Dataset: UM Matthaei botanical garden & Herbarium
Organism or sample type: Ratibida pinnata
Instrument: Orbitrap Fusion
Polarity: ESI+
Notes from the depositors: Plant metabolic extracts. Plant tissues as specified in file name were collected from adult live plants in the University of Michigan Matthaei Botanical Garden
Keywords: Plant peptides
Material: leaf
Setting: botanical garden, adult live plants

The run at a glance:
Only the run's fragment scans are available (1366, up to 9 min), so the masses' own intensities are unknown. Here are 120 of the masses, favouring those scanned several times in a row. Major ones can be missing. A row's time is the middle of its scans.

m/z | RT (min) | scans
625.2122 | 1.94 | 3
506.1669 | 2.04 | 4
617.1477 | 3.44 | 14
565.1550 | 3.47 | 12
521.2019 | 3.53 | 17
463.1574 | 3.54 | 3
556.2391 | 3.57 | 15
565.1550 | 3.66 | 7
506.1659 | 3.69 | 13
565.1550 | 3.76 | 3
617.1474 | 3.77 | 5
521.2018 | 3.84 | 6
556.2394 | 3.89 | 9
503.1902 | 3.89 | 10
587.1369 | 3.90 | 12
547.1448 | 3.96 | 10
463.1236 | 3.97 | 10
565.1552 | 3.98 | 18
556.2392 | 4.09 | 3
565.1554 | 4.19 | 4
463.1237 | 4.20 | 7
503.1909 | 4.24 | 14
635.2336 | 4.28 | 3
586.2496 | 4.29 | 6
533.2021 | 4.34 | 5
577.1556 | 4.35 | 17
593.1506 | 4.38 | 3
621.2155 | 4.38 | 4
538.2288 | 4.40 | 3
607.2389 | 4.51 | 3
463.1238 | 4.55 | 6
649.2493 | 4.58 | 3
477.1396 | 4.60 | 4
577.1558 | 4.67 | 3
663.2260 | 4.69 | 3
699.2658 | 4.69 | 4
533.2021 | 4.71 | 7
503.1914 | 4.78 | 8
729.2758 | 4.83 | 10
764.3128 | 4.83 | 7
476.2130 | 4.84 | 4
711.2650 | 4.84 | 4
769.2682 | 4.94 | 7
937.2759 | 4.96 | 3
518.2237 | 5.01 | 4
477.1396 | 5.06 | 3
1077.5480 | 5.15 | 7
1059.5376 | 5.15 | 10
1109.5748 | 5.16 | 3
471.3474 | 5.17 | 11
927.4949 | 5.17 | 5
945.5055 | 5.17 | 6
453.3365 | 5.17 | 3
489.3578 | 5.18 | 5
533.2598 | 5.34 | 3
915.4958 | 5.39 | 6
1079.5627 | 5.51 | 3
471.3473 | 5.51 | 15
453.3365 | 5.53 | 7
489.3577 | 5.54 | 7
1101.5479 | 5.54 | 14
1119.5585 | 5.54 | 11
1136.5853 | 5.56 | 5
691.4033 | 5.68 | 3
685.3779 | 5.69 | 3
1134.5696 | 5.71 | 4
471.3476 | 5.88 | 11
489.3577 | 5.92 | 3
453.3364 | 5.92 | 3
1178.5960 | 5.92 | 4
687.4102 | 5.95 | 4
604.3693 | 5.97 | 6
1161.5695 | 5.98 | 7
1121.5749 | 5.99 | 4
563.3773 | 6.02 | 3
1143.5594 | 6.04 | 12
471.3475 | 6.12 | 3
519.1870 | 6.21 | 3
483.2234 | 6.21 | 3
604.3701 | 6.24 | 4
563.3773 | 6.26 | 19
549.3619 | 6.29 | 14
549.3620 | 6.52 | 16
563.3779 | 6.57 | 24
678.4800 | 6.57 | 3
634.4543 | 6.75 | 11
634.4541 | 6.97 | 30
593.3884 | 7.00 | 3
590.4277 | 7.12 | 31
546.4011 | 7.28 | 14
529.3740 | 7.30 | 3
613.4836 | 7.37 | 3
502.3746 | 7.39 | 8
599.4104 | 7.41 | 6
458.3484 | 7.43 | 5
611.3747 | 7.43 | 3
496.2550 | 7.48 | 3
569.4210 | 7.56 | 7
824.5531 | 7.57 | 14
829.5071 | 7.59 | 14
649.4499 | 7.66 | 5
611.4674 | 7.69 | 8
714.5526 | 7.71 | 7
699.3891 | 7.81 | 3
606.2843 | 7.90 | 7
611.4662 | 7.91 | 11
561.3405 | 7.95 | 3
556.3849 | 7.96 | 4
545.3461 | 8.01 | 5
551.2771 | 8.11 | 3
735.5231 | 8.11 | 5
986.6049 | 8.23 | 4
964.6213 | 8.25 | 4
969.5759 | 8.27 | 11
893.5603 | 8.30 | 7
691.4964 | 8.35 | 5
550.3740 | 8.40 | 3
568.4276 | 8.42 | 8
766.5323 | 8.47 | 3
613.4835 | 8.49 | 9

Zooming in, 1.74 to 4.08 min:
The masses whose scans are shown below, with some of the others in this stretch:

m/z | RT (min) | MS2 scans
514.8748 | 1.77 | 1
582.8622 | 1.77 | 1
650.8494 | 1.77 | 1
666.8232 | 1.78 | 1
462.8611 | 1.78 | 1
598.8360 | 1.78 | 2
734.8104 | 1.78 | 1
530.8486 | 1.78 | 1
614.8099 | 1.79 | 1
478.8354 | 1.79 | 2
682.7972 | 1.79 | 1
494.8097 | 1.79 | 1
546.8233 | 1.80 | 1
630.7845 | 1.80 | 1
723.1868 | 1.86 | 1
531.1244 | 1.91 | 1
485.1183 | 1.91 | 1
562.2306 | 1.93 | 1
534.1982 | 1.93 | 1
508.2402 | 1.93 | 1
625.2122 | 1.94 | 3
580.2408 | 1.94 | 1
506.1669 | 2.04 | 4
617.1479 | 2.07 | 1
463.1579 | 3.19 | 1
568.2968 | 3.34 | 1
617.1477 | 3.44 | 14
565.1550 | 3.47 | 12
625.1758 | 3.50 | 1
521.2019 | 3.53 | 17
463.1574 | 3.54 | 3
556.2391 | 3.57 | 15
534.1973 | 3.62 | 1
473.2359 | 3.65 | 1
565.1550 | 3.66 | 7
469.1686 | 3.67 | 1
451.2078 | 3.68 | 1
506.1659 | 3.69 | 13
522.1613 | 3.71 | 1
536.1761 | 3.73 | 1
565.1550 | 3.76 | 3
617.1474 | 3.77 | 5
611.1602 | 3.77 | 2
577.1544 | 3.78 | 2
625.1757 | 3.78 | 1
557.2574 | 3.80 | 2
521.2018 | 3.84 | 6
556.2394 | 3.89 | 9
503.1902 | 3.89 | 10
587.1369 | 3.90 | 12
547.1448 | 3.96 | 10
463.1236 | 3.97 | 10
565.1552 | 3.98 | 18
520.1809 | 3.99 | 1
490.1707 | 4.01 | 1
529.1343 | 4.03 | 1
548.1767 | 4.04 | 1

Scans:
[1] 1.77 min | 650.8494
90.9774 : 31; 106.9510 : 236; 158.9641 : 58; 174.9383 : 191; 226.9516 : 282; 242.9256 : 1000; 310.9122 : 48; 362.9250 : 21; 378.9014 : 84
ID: Reads as inorganic or metal-containing ion. Confidence 0.80.

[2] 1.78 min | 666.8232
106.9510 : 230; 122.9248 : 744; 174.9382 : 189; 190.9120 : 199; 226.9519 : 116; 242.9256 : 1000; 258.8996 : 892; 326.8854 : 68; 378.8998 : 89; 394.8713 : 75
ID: Reads as inorganic or metal-containing ion. Confidence 0.80.

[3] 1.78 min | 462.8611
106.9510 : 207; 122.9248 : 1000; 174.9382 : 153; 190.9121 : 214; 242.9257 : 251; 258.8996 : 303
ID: Reads as inorganic or metal-containing ion. Confidence 0.80.

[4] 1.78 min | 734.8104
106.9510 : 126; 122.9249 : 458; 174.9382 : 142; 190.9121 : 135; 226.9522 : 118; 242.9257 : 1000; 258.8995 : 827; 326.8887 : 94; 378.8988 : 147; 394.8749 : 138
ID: Likely salt cluster ion: C10O10F15Na4K2+. Confidence 0.88.

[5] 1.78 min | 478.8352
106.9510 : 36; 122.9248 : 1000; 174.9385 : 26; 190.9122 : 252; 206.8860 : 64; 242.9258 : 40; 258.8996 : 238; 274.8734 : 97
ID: Reads as inorganic or metal-containing ion. Confidence 0.80.

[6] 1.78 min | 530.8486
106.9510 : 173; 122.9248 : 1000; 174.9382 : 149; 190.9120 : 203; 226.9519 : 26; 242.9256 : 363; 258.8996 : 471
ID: Reads as inorganic or metal-containing ion. Confidence 0.80.

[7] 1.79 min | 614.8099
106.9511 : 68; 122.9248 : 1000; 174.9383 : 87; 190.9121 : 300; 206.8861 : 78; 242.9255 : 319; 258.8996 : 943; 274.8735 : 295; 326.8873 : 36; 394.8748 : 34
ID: Reads as inorganic or metal-containing ion. Confidence 0.80.

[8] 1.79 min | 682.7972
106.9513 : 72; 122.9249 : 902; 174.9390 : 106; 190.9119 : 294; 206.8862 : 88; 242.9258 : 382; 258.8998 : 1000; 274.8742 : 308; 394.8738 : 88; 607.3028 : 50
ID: Reads as inorganic or metal-containing ion. Confidence 0.80.

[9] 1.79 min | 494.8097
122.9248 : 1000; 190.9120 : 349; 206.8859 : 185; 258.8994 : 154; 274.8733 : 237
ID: Reads as inorganic or metal-containing ion. Confidence 0.80.

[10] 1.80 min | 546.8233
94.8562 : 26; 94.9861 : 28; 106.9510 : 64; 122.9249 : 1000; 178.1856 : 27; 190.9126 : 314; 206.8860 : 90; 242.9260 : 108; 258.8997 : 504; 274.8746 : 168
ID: Reads as inorganic or metal-containing ion. Confidence 0.80.

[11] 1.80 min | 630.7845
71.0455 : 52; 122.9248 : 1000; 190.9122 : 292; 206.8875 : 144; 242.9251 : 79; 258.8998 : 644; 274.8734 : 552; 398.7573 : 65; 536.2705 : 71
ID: Reads as inorganic or metal-containing ion. Confidence 0.80.

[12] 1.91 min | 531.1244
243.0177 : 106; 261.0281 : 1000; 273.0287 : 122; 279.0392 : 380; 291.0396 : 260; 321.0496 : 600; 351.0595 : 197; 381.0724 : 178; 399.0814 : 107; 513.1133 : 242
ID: Neutral losses: H2O to 513.1133, C5H8O4 to 399.0814. Tentative formulas, best first: C16H29N4O12P2+, score 0.51. The first would be C16H28N4O12P2 as [M+H]+. Assuming C16H29N4O12P2+: fragments: 513.1133 C16H27N4O11P2+, 279.0392 C6H17O8P2+. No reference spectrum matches.

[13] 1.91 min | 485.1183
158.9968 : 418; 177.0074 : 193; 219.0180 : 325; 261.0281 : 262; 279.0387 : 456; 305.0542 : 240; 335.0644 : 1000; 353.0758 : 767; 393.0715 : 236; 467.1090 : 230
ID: Ion C16H18FN8O9+; neutral C16H17FN8O9, RDBE 12; structure open.
Peaks: 158.9968 = C5H2FNO4+• | 279.0387 = C8H4FN8O3+ | 305.0542 = C10H6FN8O3+ | 353.0758 = C11H10FN8O5+ | 393.0715 = C13H10FN8O6+ (loss of C3H8O3) | 467.1090 = C16H16FN8O8+ (loss of H2O)

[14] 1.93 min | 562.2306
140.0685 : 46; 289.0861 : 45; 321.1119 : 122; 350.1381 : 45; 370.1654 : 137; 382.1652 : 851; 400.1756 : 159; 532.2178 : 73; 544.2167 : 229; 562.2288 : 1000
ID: Ion C28H36NO11+, likely [M+H]+ of C28H35NO11; structure open. Confidence 0.89.
Peaks: 289.0861 = C19H13O3+ | 321.1119 = C20H17O4+ | 350.1381 = C21H20NO4+ | 370.1654 = C21H24NO5+ | 382.1652 = C22H24NO5+ | 400.1756 = C22H26NO6+ | 532.2178 = C27H34NO10+ (loss of CH2O) | 544.2167 = C28H34NO10+ (loss of H2O) | 562.2288 = precursor

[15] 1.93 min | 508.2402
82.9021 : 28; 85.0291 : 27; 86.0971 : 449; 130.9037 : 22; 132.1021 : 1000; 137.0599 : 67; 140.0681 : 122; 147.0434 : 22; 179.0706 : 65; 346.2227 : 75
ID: Best ion formula, uncertain: C22H38NO12+. A better scan would help confirm this. Confidence 0.76.
Peaks: 86.0971 = C5H12N+ | 132.1021 = C6H14NO2+ | 137.0599 = C8H9O2+ | 179.0706 = C10H11O3+ | 346.2227 = C17H32NO6+

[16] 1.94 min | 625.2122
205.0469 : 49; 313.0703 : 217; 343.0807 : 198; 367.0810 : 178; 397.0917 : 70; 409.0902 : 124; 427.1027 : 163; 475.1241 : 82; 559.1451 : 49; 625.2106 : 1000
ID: Best ion formula, uncertain: C27H38NaO15+. This ion alone may not settle the call.

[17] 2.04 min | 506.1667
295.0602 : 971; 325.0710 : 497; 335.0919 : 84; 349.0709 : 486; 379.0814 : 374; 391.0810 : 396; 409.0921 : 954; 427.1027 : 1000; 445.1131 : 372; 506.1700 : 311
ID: Best ion formula, uncertain: C24H28NO11+. Confidence 0.66.
Peaks: 295.0602 = C17H11O5+ | 325.0710 = C18H13O6+ | 379.0814 = C21H15O7+ | 391.0810 = C22H15O7+ | 409.0921 = C22H17O8+ | 427.1027 = C22H19O9+ | 445.1131 = C22H21O10+ (loss of C2H7NO) | 506.1700 = precursor

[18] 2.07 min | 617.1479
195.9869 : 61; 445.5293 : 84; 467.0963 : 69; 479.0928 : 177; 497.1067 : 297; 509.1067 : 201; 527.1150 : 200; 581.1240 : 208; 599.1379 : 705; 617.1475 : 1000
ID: [M+Na]+ of C27H30O15, probably Vicenin 2, O=c1cc(-c2ccc(O)cc2)oc2c(C3OC(CO)C(O)C(O)C3O)c(O)c(C3OC(CO)C(O)C(O)C3O)c(O)c12. Confidence 0.81. Likely class: Flavonoids.
Chance of each structure for C27H30O15 [M+Na]+: Vicenin 2, O=c1cc(-c2ccc(O)cc2)oc2c(C3OC(CO)C(O)C(O)C3O)c(O)c(C3OC(CO)C(O)C(O)C3O)c(O)c12 (81%) | O=c1c(-c2ccc(O)cc2)coc2c(C3OC(CO)C(O)C(O)C3O)c(O)c(C3OC(CO)C(O)C(O)C3O)c(O)c12 (4%) | none of these (15%)
Peaks: 527.1150 = C24H24NaO12+ (loss of C3H6O3) | 599.1379 = C27H28NaO14+ (loss of H2O) | 617.1475 = precursor

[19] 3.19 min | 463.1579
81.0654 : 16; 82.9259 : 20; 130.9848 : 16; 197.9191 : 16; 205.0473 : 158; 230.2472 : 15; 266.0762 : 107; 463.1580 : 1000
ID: Tentatively COc1cc(C(O)C(CO)Oc2c(OC)cc(C(O)C(O)CO)cc2OC)ccc1O (C21H28O10, [M+Na]+). Confidence 0.58.
Chance of each structure for C21H28O10 [M+Na]+: COc1cc(C(O)C(CO)Oc2c(OC)cc(C(O)C(O)CO)cc2OC)ccc1O (58%) | none of these (42%)
Peaks: 205.0473 = C9H10NaO4+ | 266.0762 = C11H15NaO6+• | 463.1580 = precursor

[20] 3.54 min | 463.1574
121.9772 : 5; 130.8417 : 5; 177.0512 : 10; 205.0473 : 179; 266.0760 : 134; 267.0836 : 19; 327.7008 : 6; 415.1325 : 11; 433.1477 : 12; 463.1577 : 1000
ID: Tentatively COc1cc(C(O)C(CO)Oc2c(OC)cc(C(O)C(O)CO)cc2OC)ccc1O (C21H28O10, [M+Na]+). Confidence 0.61.
Chance of each structure for C21H28O10 [M+Na]+: COc1cc(C(O)C(CO)Oc2c(OC)cc(C(O)C(O)CO)cc2OC)ccc1O (61%) | none of these (39%)
Peaks: 205.0473 = C9H10NaO4+ | 266.0760 = C11H15NaO6+• | 267.0836 = C11H16NaO6+ | 433.1477 = C20H26NaO9+ (loss of CH2O) | 463.1577 = precursor

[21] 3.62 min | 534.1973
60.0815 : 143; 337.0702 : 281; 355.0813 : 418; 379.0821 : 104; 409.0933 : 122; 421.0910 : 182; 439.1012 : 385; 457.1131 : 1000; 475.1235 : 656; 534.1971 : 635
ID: Neutral losses: C3H9N to 475.1235. No confident formula. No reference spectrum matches.

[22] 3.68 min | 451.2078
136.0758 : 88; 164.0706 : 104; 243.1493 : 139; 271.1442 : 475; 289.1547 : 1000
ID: Ion C22H31N2O8+, likely [M+H]+ of C22H30N2O8; structure open. Confidence 0.91.
Peaks: 136.0758 = C8H10NO+ | 164.0706 = C9H10NO2+ | 243.1493 = C15H19N2O+ | 271.1442 = C16H19N2O2+ | 289.1547 = C16H21N2O3+

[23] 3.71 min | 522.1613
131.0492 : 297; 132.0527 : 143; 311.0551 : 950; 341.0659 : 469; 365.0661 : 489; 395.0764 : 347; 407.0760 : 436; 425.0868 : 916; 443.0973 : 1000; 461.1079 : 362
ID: Best ion formula, uncertain: C24H28NO12+. Confidence 0.59.
Peaks: 131.0492 = C9H7O+ | 311.0551 = C17H11O6+ | 341.0659 = C18H13O7+ | 395.0764 = C21H15O8+ | 407.0760 = C22H15O8+ | 425.0868 = C22H17O9+ | 443.0973 = C22H19O10+ | 461.1079 = C22H21O11+ (loss of C2H7NO)

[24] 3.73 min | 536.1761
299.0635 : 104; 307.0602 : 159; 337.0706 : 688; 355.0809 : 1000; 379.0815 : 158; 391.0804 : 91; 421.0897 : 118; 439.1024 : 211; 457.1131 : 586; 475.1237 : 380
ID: Best ion formula, uncertain: C25H30NO12+. Confidence 0.82.
Peaks: 299.0635 = C12H13NO8+• | 355.0809 = C19H15O7+ | 391.0804 = C22H15O7+ | 439.1024 = C23H19O9+ | 457.1131 = C23H21O10+ | 475.1237 = C23H23O11+ (loss of C2H7NO)

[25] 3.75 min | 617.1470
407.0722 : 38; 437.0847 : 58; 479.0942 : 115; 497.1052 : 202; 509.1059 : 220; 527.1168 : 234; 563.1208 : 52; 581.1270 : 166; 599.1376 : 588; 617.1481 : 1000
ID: [M+Na]+ of C27H30O15, probably Vicenin 2, O=c1cc(-c2ccc(O)cc2)oc2c(C3OC(CO)C(O)C(O)C3O)c(O)c(C3OC(CO)C(O)C(O)C3O)c(O)c12. Confidence 0.83.
Chance of each structure for C27H30O15 [M+Na]+: Vicenin 2, O=c1cc(-c2ccc(O)cc2)oc2c(C3OC(CO)C(O)C(O)C3O)c(O)c(C3OC(CO)C(O)C(O)C3O)c(O)c12 (83%) | O=c1c(-c2ccc(O)cc2)coc2c(C3OC(CO)C(O)C(O)C3O)c(O)c(C3OC(CO)C(O)C(O)C3O)c(O)c12 (4%) | none of these (13%)
Peaks: 437.0847 = C21H18NaO9+ | 479.0942 = C23H20NaO10+ | 497.1052 = C23H22NaO11+ | 509.1059 = C24H22NaO11+ | 527.1168 = C24H24NaO12+ (loss of C3H6O3) | 599.1376 = C27H28NaO14+ (loss of H2O) | 617.1481 = precursor

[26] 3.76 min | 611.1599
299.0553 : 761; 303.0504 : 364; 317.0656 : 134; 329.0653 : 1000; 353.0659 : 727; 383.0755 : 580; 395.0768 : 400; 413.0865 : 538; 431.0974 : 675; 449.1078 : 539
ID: The ion is C27H31O16+. Confidence 1.00.
Peaks: 299.0553 = C16H11O6+ | 303.0504 = C15H11O7+ | 317.0656 = C16H13O7+ | 329.0653 = C17H13O7+ | 353.0659 = C19H13O7+ | 383.0755 = C20H15O8+ | 413.0865 = C21H17O9+ | 431.0974 = C21H19O10+ | 449.1078 = C21H21O11+

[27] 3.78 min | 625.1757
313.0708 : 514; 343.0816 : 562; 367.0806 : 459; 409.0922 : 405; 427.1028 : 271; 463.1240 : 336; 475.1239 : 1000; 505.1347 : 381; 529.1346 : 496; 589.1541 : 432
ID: The ion is C28H33O16+. Confidence 1.00.
Peaks: 313.0708 = C17H13O6+ | 343.0816 = C18H15O7+ | 367.0806 = C20H15O7+ | 427.1028 = C22H19O9+ | 463.1240 = C22H23O11+ | 475.1239 = C23H23O11+ | 505.1347 = C24H25O12+ | 529.1346 = C26H25O12+ | 589.1541 = C28H29O14+ (loss of 2 H2O)

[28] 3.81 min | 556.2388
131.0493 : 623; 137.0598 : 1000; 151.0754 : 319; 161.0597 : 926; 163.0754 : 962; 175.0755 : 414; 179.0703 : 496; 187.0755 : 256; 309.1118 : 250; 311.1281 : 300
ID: [M+NH4]+ of C26H34O12; a weak lead is COc1cc(C(OC2OC(CO)C(O)C(O)C2O)C(CO)Oc2ccc(C=CCO)cc2OC)ccc1O or something close to it. Confidence 0.53.
Peaks: 131.0493 = C9H7O+ | 137.0598 = C8H9O2+ | 151.0754 = C9H11O2+ | 161.0597 = C10H9O2+ | 163.0754 = C10H11O2+ | 175.0755 = C11H11O2+ | 179.0703 = C10H11O3+ | 187.0755 = C12H11O2+

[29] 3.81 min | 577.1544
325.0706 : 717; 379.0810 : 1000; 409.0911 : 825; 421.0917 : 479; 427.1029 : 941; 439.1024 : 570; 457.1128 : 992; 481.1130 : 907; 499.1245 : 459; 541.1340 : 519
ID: The ion is C27H29O14+. Confidence 1.00.
Chance of each structure for C27H30O15 [M+H-H2O]+: Vicenin 2, O=c1cc(-c2ccc(O)cc2)oc2c(C3OC(CO)C(O)C(O)C3O)c(O)c(C3OC(CO)C(O)C(O)C3O)c(O)c12 (20%) | O=c1c(-c2ccc(O)cc2)coc2c(C3OC(CO)C(O)C(O)C3O)c(O)c(C3OC(CO)C(O)C(O)C3O)c(O)c12 (6%) | none of these (74%)
Peaks: 325.0706 = C18H13O6+ | 379.0810 = C21H15O7+ | 409.0911 = C22H17O8+ | 427.1029 = C22H19O9+ | 439.1024 = C23H19O9+ | 457.1128 = C23H21O10+ | 481.1130 = C25H21O10+ | 499.1245 = C25H23O11+ (loss of C2H6O3) | 541.1340 = C27H25O12+ (loss of 2 H2O)

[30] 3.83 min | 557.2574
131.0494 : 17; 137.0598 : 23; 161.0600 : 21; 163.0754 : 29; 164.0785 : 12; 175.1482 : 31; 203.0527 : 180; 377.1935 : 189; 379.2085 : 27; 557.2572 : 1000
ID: [M+Na]+ of C25H42O12; a weak lead is CC1=C(C=CC(C)OC2OC(CO)C(O)C(O)C2O)C(C)(C)CC(OC2OC(CO)C(O)C(O)C2O)C1 or something close to it. Confidence 0.58. Likely class: Prenol lipids.
Peaks: 131.0494 = C9H7O+ | 137.0598 = C8H9O2+ | 161.0600 = C10H9O2+ | 163.0754 = C10H11O2+ | 175.1482 = C13H19+ | 203.0527 = C6H12NaO6+ | 377.1935 = C19H30NaO6+ | 379.2085 = C19H32NaO6+ | 557.2572 = precursor

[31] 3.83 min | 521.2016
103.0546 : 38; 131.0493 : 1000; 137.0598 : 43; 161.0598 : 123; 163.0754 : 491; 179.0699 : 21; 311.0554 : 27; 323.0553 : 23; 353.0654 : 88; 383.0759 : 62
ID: The ion is C26H33O11+. Confidence 1.00.
Peaks: 131.0493 = C9H7O+ | 137.0598 = C8H9O2+ | 161.0598 = C10H9O2+ | 163.0754 = C10H11O2+

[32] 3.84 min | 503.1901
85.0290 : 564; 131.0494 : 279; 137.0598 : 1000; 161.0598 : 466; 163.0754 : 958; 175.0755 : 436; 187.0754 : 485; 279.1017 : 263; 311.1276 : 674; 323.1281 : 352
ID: Elutes with scan 28, and the two masses fit one molecule, C26H34O12, as [M+NH4]+ there and [M+H-2H2O]+ here. So this ion is probably C26H31O10+.
Peaks: 85.0290 = C4H5O2+ | 131.0494 = C9H7O+ | 137.0598 = C8H9O2+ | 161.0598 = C10H9O2+ | 163.0754 = C10H11O2+ | 175.0755 = C11H11O2+ | 187.0754 = C12H11O2+ | 279.1017 = C18H15O3+ | 311.1276 = C19H19O4+ | 323.1281 = C20H19O4+

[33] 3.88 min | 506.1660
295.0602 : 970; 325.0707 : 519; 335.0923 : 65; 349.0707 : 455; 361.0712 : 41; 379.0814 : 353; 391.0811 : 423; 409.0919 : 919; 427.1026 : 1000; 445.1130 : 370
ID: Best ion formula, uncertain: C24H28NO11+. Confidence 0.66.
Peaks: 295.0602 = C17H11O5+ | 325.0707 = C18H13O6+ | 361.0712 = C21H13O6+ | 379.0814 = C21H15O7+ | 391.0811 = C22H15O7+ | 409.0919 = C22H17O8+ | 427.1026 = C22H19O9+ | 445.1130 = C22H21O10+ (loss of C2H7NO)

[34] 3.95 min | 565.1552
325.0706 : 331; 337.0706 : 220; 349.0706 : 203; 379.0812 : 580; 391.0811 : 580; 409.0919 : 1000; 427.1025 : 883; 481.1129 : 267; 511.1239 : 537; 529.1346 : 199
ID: Isoschaftoside, C26H28O14, [M+H]+, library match (level 2). SMILES C1(O)C(c2c(O)c(C3OCC(O)C(O)C3O)c(O)c3c(=O)cc(-c4ccc(O)cc4)oc23)OC(CO)C(O)C1O The spectrum does not separate it from Schaftoside (O=c1cc(-c2ccc(O)cc2)oc2c(C3OCC(O)C(O)C3O)c(O)c(C3OC(CO)C(O)C(O)C3O)c(O)c12).
Peaks: 325.0706 = C18H13O6+ | 337.0706 = C19H13O6+ | 427.1025 = C22H19O9+ | 481.1129 = C25H21O10+ | 511.1239 = C26H23O11+ (loss of 3 H2O) | 529.1346 = C26H25O12+ (loss of 2 H2O)

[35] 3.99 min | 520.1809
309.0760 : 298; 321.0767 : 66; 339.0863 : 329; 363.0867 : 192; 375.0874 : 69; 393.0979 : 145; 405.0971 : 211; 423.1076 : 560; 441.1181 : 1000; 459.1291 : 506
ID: Best ion formula, uncertain: C25H30NO11+. Confidence 0.68.
Peaks: 309.0760 = C18H13O5+ | 339.0863 = C19H15O6+ | 375.0874 = C22H15O6+ | 393.0979 = C22H17O7+ | 405.0971 = C23H17O7+ | 423.1076 = C23H19O8+ | 441.1181 = C23H21O9+ | 459.1291 = C23H23O10+ (loss of C2H7NO)

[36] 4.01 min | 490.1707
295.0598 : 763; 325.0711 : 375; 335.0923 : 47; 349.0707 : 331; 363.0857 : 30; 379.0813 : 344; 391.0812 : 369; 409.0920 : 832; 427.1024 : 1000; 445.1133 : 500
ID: Best ion formula, uncertain: C24H28NO10+. A better scan would help confirm this. Confidence 0.73.
Peaks: 295.0598 = C17H11O5+ | 325.0711 = C18H13O6+ | 379.0813 = C21H15O7+ | 391.0812 = C22H15O7+ | 409.0920 = C22H17O8+ | 427.1024 = C22H19O9+ | 445.1133 = C22H21O10+ (loss of C2H7N)

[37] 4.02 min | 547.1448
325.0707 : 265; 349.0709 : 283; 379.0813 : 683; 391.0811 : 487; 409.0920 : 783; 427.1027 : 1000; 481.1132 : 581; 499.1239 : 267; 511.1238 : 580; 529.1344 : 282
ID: Comes out with scan 34, and the two masses fit one molecule, C26H28O14, as [M+H]+ there and [M+H-H2O]+ here. So this ion is probably C26H27O13+.
Peaks: 325.0707 = C18H13O6+ | 349.0709 = C20H13O6+ | 379.0813 = C21H15O7+ | 409.0920 = C22H17O8+ | 427.1027 = C22H19O9+ | 481.1132 = C25H21O10+ | 499.1239 = C25H23O11+ (loss of CH4O2) | 511.1238 = C26H23O11+ (loss of 2 H2O) | 529.1344 = C26H25O12+ (loss of H2O)

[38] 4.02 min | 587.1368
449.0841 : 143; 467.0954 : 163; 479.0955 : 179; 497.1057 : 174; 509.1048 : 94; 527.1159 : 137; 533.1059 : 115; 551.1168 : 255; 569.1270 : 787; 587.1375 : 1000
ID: Elutes with scan 34, and the two masses fit one molecule, C26H28O14, as [M+H]+ there and [M+Na]+ here. Going by this scan only: Level 3: C26H28O14 | [M+Na]+ | Schaftoside or isomer | O=c1cc(-c2ccc(O)cc2)oc2c(C3OCC(O)C(O)C3O)c(O)c(C3OC(CO)C(O)C(O)C3O)c(O)c12 Could also be Isoschaftoside (O=c1cc(-c2ccc(O)cc2)oc2c(C3OC(CO)C(O)C(O)C3O)c(O)c(C3OCC(O)C(O)C3O)c(O)c12).
Peaks: 449.0841 = C22H18NaO9+ | 467.0954 = C22H20NaO10+ | 479.0955 = C23H20NaO10+ | 497.1057 = C23H22NaO11+ (loss of C3H6O3) | 509.1048 = C24H22NaO11+ (loss of C2H6O3) | 527.1159 = C24H24NaO12+ (loss of C2H4O2) | 569.1270 = C26H26NaO13+ (loss of H2O) | 587.1375 = precursor

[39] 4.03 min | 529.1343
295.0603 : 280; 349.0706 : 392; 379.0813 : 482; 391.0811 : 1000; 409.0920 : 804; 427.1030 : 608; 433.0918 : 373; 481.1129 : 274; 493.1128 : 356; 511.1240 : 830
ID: Elutes with scan 34, and together they fit one molecule, C26H28O14, as [M+H]+ there and [M+H-2H2O]+ here. So this ion is probably C26H25O12+.
Peaks: 295.0603 = C17H11O5+ | 349.0706 = C20H13O6+ | 379.0813 = C21H15O7+ | 391.0811 = C22H15O7+ | 409.0920 = C22H17O8+ | 427.1030 = C22H19O9+ | 433.0918 = C24H17O8+ | 481.1129 = C25H21O10+ (loss of CH4O2) | 493.1128 = C26H21O10+ (loss of 2 H2O) | 511.1240 = C26H23O11+ (loss of H2O)

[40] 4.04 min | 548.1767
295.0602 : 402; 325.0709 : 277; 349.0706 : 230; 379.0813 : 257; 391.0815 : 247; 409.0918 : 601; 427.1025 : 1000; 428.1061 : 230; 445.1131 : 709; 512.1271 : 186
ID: The ion is C26H30NO12+. A better scan would help confirm this. Confidence 0.98.
Peaks: 295.0602 = C17H11O5+ | 325.0709 = C18H13O6+ | 427.1025 = C22H19O9+ | 445.1131 = C22H21O10+

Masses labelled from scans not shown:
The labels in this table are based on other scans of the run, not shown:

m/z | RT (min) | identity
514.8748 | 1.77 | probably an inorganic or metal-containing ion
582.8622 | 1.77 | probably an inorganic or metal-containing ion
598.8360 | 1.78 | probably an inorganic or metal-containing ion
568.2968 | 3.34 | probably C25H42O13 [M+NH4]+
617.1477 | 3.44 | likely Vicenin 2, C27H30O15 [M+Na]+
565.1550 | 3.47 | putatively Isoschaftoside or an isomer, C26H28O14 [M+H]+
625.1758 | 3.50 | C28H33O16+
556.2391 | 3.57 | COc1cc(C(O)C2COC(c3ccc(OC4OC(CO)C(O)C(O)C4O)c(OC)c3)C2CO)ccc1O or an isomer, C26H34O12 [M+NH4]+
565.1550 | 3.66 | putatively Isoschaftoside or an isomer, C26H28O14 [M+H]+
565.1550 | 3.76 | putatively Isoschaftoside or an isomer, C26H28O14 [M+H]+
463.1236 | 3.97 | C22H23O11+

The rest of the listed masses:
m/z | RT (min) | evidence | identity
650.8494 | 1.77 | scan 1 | probably an inorganic or metal-containing ion
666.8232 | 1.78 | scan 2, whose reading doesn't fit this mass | unknown
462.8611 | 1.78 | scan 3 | probably an inorganic or metal-containing ion
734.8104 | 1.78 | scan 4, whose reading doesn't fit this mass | unknown
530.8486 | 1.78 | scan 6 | probably an inorganic or metal-containing ion
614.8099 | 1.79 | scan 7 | probably an inorganic or metal-containing ion
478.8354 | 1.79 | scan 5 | probably an inorganic or metal-containing ion
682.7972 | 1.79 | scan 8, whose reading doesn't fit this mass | unknown
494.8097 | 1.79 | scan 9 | probably an inorganic or metal-containing ion
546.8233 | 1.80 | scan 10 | probably an inorganic or metal-containing ion
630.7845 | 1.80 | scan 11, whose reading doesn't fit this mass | unknown
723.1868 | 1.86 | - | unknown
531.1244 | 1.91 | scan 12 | unknown
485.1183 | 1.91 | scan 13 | C16H18FN8O9+
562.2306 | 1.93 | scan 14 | probably C28H35NO11 [M+H]+
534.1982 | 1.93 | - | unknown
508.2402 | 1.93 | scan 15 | tentatively C22H38NO12+
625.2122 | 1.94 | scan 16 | tentatively C27H38NaO15+
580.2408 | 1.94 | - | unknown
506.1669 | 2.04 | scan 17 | tentatively C24H28NO11+
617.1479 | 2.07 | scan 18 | likely Vicenin 2, C27H30O15 [M+Na]+
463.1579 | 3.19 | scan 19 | tentatively COc1cc(C(O)C(CO)Oc2c(OC)cc(C(O)C(O)CO)cc2OC)ccc1O, C21H28O10 [M+Na]+
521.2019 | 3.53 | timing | probably [M+H-H2O]+ of the molecule that gives 556.2391 (C26H34O12)
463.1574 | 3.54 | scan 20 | tentatively COc1cc(C(O)C(CO)Oc2c(OC)cc(C(O)C(O)CO)cc2OC)ccc1O, C21H28O10 [M+Na]+
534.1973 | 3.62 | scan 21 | unknown
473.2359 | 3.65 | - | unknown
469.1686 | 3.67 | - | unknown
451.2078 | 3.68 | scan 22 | probably C22H30N2O8 [M+H]+
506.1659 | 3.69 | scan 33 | tentatively C24H28NO11+
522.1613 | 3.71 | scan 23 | tentatively C24H28NO12+
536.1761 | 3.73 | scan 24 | tentatively C25H30NO12+
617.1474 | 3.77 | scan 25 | likely Vicenin 2, C27H30O15 [M+Na]+
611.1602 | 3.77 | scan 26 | C27H31O16+
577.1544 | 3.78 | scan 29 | C27H29O14+
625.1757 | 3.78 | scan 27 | C28H33O16+
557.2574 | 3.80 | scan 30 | tentatively CC1=C(C=CC(C)OC2OC(CO)C(O)C(O)C2O)C(C)(C)CC(OC2OC(CO)C(O)C(O)C2O)C1 or an isomer, C25H42O12 [M+Na]+
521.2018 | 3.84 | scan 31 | C26H33O11+
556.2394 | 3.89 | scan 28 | tentatively COc1cc(C(OC2OC(CO)C(O)C(O)C2O)C(CO)Oc2ccc(C=CCO)cc2OC)ccc1O or an isomer, C26H34O12 [M+NH4]+
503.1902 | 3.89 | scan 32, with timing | probably [M+H-2H2O]+ of the molecule that gives 556.2394 (C26H34O12)
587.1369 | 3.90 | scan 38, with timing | tentatively Schaftoside or an isomer, C26H28O14 [M+Na]+, though it may just be [M+Na]+ of the molecule that gives 565.1552 (putatively Isoschaftoside or an isomer)
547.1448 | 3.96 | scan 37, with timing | probably [M+H-H2O]+ of the molecule that gives 565.1552 (putatively Isoschaftoside or an isomer)
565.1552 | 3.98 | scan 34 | putatively Isoschaftoside or an isomer, C26H28O14 [M+H]+
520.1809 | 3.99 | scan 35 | tentatively C25H30NO11+
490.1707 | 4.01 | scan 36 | tentatively C24H28NO10+
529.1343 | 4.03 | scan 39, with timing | probably [M+H-2H2O]+ of the molecule that gives 565.1552 (putatively Isoschaftoside or an isomer)
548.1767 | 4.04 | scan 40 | probably C26H30NO12+

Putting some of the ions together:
- At 3.57 min, 2 masses probably come from one molecule, COc1cc(C(O)C2COC(c3ccc(OC4OC(CO)C(O)C(O)C4O)c(OC)c3)C2CO)ccc1O or an isomer (C26H34O12): 556.2391 [M+NH4]+ and 521.2019 [M+H-H2O]+.
- At 3.89 min, 2 masses probably come from one molecule, tentatively COc1cc(C(OC2OC(CO)C(O)C(O)C2O)C(CO)Oc2ccc(C=CCO)cc2OC)ccc1O or an isomer (C26H34O12): 556.2394 [M+NH4]+ and 503.1902 [M+H-2H2O]+.
- At 3.98 min, 3 masses probably come from one molecule, putatively Isoschaftoside or an isomer (C26H28O14): 565.1552 [M+H]+, 547.1448 [M+H-H2O]+ and 529.1343 [M+H-2H2O]+.